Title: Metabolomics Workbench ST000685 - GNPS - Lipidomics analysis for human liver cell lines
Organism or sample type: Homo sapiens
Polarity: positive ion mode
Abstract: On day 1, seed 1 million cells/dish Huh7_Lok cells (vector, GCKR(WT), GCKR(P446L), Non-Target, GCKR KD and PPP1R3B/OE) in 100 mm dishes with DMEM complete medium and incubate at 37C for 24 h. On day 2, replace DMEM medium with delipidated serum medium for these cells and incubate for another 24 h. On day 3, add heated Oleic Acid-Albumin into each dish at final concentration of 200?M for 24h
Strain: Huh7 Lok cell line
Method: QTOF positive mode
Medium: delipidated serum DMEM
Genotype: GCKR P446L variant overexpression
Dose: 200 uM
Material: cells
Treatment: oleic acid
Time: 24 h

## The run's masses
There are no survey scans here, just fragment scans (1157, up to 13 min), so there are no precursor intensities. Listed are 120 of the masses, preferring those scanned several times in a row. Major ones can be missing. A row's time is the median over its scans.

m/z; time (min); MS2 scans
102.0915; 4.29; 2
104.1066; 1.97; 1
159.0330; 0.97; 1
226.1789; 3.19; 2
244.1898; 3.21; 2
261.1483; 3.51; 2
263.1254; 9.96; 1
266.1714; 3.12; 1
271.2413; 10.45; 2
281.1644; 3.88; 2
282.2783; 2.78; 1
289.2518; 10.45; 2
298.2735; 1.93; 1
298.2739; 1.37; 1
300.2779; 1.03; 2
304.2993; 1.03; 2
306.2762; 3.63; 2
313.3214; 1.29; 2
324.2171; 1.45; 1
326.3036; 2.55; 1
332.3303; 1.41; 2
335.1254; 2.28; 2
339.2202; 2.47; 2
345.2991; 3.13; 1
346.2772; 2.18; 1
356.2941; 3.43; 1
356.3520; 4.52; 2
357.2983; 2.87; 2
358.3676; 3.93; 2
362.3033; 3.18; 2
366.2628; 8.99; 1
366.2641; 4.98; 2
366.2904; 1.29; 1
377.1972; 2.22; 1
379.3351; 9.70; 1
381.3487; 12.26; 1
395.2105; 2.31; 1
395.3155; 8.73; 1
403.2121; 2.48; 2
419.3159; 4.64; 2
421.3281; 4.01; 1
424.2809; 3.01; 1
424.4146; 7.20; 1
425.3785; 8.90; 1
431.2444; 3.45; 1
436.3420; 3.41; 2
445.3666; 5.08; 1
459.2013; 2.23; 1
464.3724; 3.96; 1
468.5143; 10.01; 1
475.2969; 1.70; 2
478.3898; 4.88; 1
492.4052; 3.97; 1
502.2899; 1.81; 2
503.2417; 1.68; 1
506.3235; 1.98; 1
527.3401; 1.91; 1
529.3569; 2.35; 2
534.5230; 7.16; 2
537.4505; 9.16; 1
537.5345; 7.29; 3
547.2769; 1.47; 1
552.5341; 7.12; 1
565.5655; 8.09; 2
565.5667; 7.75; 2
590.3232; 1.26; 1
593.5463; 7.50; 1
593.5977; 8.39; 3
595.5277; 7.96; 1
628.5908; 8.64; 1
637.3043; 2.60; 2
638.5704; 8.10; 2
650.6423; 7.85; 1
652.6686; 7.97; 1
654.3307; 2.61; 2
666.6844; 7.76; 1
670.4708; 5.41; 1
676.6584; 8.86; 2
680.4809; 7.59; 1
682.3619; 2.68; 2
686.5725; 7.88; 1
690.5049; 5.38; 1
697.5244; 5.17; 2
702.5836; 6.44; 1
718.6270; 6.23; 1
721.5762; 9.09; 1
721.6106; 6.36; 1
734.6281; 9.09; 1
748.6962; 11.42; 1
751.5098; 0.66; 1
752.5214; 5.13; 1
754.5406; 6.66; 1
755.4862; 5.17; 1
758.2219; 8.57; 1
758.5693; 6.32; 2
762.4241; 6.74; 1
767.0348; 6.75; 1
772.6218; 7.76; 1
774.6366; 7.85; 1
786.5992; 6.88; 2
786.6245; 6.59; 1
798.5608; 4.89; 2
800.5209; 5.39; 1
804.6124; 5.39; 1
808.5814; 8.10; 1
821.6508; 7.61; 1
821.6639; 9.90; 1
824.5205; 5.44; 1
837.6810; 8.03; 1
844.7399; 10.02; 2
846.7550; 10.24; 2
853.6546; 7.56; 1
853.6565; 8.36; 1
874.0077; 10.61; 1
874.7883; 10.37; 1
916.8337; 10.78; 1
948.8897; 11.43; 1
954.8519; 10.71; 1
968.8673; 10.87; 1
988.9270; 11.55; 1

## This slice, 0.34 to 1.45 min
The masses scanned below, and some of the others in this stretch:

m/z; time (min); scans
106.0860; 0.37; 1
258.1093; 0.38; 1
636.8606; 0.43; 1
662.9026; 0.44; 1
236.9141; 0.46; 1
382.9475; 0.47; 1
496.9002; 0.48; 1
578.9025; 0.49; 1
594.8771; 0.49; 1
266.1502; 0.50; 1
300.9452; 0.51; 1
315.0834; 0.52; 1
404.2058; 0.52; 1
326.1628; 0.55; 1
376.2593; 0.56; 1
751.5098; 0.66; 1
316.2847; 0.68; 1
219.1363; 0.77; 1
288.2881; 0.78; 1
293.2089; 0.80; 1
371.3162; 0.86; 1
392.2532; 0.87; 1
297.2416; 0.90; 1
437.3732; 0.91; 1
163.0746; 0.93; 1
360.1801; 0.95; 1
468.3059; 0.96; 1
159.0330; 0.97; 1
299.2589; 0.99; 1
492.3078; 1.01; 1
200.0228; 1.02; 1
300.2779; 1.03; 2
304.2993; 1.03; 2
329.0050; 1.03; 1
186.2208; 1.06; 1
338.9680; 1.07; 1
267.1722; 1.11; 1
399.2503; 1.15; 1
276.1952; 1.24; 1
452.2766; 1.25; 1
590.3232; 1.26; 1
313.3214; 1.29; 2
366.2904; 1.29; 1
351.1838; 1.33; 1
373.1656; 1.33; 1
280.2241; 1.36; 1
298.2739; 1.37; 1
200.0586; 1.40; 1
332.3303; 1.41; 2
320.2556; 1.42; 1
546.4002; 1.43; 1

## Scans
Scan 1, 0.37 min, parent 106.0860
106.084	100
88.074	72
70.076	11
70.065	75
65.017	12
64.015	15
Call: Mass differences fit 2 H2O to 70.065.

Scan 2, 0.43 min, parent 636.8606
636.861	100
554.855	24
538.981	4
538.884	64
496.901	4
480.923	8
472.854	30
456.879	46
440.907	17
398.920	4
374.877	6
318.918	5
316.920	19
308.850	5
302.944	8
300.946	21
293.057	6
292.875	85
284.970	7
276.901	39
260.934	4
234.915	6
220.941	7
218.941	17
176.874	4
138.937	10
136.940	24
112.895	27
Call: Likely inorganic or metal-containing ion.

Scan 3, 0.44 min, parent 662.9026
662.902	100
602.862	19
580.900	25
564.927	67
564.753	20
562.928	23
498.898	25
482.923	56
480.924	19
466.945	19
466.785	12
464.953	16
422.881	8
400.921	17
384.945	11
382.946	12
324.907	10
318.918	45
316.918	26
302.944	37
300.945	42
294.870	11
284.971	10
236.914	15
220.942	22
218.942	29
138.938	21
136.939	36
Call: Likely inorganic or metal-containing ion.

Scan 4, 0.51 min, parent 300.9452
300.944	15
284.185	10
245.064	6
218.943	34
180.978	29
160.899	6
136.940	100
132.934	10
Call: Likely inorganic or metal-containing ion.

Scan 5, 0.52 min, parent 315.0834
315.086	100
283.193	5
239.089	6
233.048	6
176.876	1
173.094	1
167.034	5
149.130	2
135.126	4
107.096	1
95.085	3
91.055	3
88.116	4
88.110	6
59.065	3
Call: Small ions: 95.085 C7H11+, 91.055 C7H7+. Commonly read as 91.055 (benzyl or tropylium), though other structures fit.

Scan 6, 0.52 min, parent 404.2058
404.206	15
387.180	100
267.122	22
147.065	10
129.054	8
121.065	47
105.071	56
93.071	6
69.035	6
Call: Likely formula C22H26O6 ([M+NH4]+, ion C22H30NO6+).
Annotated peaks:
- 93.071 C7H9+
- 105.071 C8H9+
- 121.065 C8H9O+
- 129.054 C6H9O3+
- 147.065 C6H11O4+
- 267.122 C14H19O5+
- 387.180 C22H27O6+ (NH3 lost)
- 404.206 C22H30NO6+ precursor
Ranked candidates for C22H26O6 [M+NH4]+:
- Cc1ccc(C2OC3COC(c4ccc(C)cc4)OC3C(C(O)CO)O2)cc1 (47%)
- Cc1cccc(C2OC3COC(c4cccc(C)c4)OC3C(C(O)CO)O2)c1 (6%)
- Cc1ccccc1C1OC2COC(c3ccccc3C)OC2C(C(O)CO)O1 (5%)
- Cc1ccc(C2OCC(C3OC(c4ccc(C)cc4)OC3C(O)CO)O2)cc1 (4%)
- something else (38%)

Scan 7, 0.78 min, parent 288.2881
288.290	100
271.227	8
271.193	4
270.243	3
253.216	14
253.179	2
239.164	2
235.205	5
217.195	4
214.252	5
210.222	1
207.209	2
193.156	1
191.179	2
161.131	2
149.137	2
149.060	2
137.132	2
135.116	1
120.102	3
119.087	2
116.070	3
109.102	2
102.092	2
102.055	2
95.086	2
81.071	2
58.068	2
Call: Best ion formula, uncertain: C17H38NO2+.

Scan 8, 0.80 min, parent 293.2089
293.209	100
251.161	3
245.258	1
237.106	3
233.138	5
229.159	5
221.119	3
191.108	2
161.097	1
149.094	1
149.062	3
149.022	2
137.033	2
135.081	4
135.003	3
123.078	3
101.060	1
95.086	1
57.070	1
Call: Best ion formula, uncertain: C16H30NaO3+. Another ion of the same compound would help confirm this.

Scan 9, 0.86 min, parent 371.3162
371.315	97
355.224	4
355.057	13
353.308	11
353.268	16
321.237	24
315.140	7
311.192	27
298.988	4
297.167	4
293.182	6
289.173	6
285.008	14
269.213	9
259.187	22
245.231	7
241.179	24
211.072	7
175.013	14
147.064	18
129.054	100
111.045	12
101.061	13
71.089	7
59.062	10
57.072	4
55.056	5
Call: Ion formula C22H43O4+; adduct and structure open.
Annotated peaks:
- 101.061 C5H9O2+
- 111.045 C6H7O2+
- 129.054 C6H9O3+
- 147.064 C6H11O4+
- 241.179 C14H25O3+
- 269.213 C16H29O3+
- 371.315 C22H43O4+ precursor

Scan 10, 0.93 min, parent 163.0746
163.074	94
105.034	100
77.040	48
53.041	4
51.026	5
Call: Ion formula C10H11O2+; adduct and structure open.
Annotated peaks:
- 77.040 C6H5+ (C4H6O2 lost)
- 105.034 C7H5O+ (C3H6O lost)
- 163.074 C10H11O2+ precursor
Ranked candidates:
- Allyl benzoate, C=CCOC(=O)c1ccccc1 as [M+H]+ (32%)
- Benzoylacetone, CC(=O)CC(=O)c1ccccc1 as [M+H]+ (7%)
- cyclopropyl benzoate, O=C(OC1CC1)c1ccccc1 as [M+H]+ (4%)
- 3-hydroxypropyl benzoate, O=C(OCCCO)c1ccccc1 as [M+H-H2O]+ (3%)
- 2-hydroxypropyl benzoate, CC(O)COC(=O)c1ccccc1 as [M+H-H2O]+ (3%)
- something else (51%)

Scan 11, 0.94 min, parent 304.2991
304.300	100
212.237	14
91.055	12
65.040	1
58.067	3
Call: [M]+ of C21H38N: Benzododecinium, CCCCCCCCCCCC[N+](C)(C)Cc1ccccc1, or an isomer much like it. Likely class: Benzene and substituted derivatives.
Annotated peaks:
- 65.040 C5H5+
- 91.055 C7H7+
- 212.237 C14H30N+ (C7H8 lost)
- 304.300 C21H38N+ precursor

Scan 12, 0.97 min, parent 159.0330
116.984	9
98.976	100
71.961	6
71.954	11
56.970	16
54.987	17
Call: Likely inorganic or metal-containing ion.

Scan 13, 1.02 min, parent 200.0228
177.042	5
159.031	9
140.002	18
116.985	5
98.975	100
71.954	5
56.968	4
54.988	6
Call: Probably not a sample metabolite as such: calcium adduct ion, CaC6H10NO4+.

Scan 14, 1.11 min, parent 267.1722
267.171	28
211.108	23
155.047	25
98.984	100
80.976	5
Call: Best structure, with high confidence: Tributyl phosphate, CCCCOP(=O)(OCCCC)OCCCC (C12H27O4P, [M+H]+). Likely class: Organic phosphoric acids and derivatives.
Annotated peaks:
- 98.984 H4O4P+
- 155.047 C4H12O4P+
- 211.108 C8H20O4P+ (C4H8 lost)
- 267.171 C12H28O4P+ precursor
Ranked candidates for C12H27O4P [M+H]+:
- Tributyl phosphate, CCCCOP(=O)(OCCCC)OCCCC (92%)
- something else (8%)

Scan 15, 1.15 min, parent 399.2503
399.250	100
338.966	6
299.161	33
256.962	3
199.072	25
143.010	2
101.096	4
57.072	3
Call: Neutral formula C18H39O7P ([M+H]+); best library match Tri(butoxyethyl)phosphate, SMILES CCCCOCCOP(=O)(OCCOCCCC)OCCOCCCC.
Annotated peaks:
- 101.096 C6H13O+
- 143.010 C2H8O5P+
- 199.072 C6H16O5P+
- 299.161 C12H28O6P+
- 399.250 C18H40O7P+ precursor

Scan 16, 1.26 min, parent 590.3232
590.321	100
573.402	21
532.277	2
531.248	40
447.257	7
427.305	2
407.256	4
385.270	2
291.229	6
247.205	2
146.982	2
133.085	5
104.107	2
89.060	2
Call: Likely the lipid LPC 22:6 (C30H50NO7P, [M+Na]+).
Annotated peaks:
- 104.107 C5H14NO+
- 146.982 C2H5NaO4P+
- 247.205 C17H27O+
- 531.248 C27H41NaO7P+ (C3H9N lost)
- 590.321 C30H50NNaO7P+ precursor

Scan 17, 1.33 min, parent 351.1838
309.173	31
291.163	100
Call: Candidate ion formulas, none certain: C19H28ClN2O2+, score 0.11; C16H31O6S+, score 0.08. Mass differences fit C2H2O to 309.173, C2H4O2 to 291.163.

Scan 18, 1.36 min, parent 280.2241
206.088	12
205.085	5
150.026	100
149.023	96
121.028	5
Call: Best ion formula, uncertain: C15H31NNaO2+. Another ion of the same compound would help confirm this. Some main peaks are unassigned, so the spectrum may be mixed.

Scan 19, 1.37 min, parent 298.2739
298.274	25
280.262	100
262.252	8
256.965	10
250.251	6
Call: Tentatively the lipid SPB 18:2;O2 (C18H35NO2, [M+H]+).
Annotated peaks:
- 250.251 C17H32N+ (CH4O2 lost)
- 262.252 C18H32N+ (2 H2O lost)
- 280.262 C18H34NO+ (H2O lost)
- 298.274 C18H36NO2+ precursor

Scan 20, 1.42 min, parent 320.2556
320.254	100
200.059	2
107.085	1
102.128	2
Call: Elutes with scan 19, and the two masses fit one molecule, C18H35NO2, as [M+H]+ there and [M+Na]+ here. Tentatively the lipid SPB 18:2;O2 (C18H35NO2, [M+Na]+). Another ion of the same compound would help confirm this.
Annotated peaks:
- 102.128 C6H16N+
- 107.085 C8H11+
- 320.254 C18H35NNaO2+ precursor

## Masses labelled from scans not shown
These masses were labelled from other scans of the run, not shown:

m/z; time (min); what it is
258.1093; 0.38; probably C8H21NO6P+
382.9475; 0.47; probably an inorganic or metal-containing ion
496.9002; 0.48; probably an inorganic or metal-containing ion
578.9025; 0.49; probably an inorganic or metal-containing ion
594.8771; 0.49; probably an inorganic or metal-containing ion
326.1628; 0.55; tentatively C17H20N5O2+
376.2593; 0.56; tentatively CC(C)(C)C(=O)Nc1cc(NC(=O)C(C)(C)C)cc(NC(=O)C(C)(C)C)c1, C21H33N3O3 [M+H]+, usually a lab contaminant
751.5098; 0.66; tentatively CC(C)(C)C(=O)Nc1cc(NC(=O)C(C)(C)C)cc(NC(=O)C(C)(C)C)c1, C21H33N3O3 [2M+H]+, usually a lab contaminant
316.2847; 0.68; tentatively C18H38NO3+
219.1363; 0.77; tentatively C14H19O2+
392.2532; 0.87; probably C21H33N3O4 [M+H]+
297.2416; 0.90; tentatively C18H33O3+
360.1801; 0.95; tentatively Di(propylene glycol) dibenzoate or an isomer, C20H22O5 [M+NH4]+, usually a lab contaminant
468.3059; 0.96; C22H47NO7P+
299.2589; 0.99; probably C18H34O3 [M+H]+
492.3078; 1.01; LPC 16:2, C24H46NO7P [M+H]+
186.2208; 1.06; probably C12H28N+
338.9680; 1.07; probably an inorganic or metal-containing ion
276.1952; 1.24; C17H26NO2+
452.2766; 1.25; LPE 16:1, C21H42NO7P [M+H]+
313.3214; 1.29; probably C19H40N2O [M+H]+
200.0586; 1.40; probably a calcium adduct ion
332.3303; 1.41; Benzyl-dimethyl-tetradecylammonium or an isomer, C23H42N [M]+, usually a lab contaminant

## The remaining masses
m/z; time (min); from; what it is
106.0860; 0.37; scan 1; no label
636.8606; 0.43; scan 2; probably an inorganic or metal-containing ion
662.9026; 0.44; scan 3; probably an inorganic or metal-containing ion
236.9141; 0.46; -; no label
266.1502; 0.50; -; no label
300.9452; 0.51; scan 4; probably an inorganic or metal-containing ion
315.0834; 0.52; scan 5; no label
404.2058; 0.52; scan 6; probably C22H26O6 [M+NH4]+
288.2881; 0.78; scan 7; tentatively C17H38NO2+
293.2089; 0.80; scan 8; tentatively C16H30NaO3+
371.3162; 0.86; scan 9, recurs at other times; C22H43O4+ (perhaps background, or a peak's tail)
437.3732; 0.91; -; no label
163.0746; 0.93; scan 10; C10H11O2+
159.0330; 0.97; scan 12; probably an inorganic or metal-containing ion
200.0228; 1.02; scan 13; probably a calcium adduct ion
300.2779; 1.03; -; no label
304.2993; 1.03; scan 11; Benzododecinium or an isomer, C21H38N [M]+, usually a lab contaminant
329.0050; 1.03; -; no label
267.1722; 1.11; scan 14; Tributyl phosphate, C12H27O4P [M+H]+, usually a lab contaminant
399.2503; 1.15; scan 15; putatively Tri(butoxyethyl)phosphate, C18H39O7P [M+H]+, usually a lab contaminant
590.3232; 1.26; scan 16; likely LPC 22:6, C30H50NO7P [M+Na]+
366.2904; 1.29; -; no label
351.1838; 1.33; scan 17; no label
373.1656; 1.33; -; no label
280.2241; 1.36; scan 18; tentatively C15H31NNaO2+ (the spectrum may be mixed)
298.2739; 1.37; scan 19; tentatively SPB 18:2;O2, C18H35NO2 [M+H]+
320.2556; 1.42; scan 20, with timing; probably [M+Na]+ of the molecule that gives 298.2739 (tentatively SPB 18:2;O2)
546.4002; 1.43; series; probably an ethoxylated polymer, one of a series 44.026 Da apart in neutral mass

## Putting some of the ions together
- At 1.37 min, 2 masses probably come from one molecule, tentatively SPB 18:2;O2 (C18H35NO2): 298.2739 [M+H]+ and 320.2556 [M+Na]+.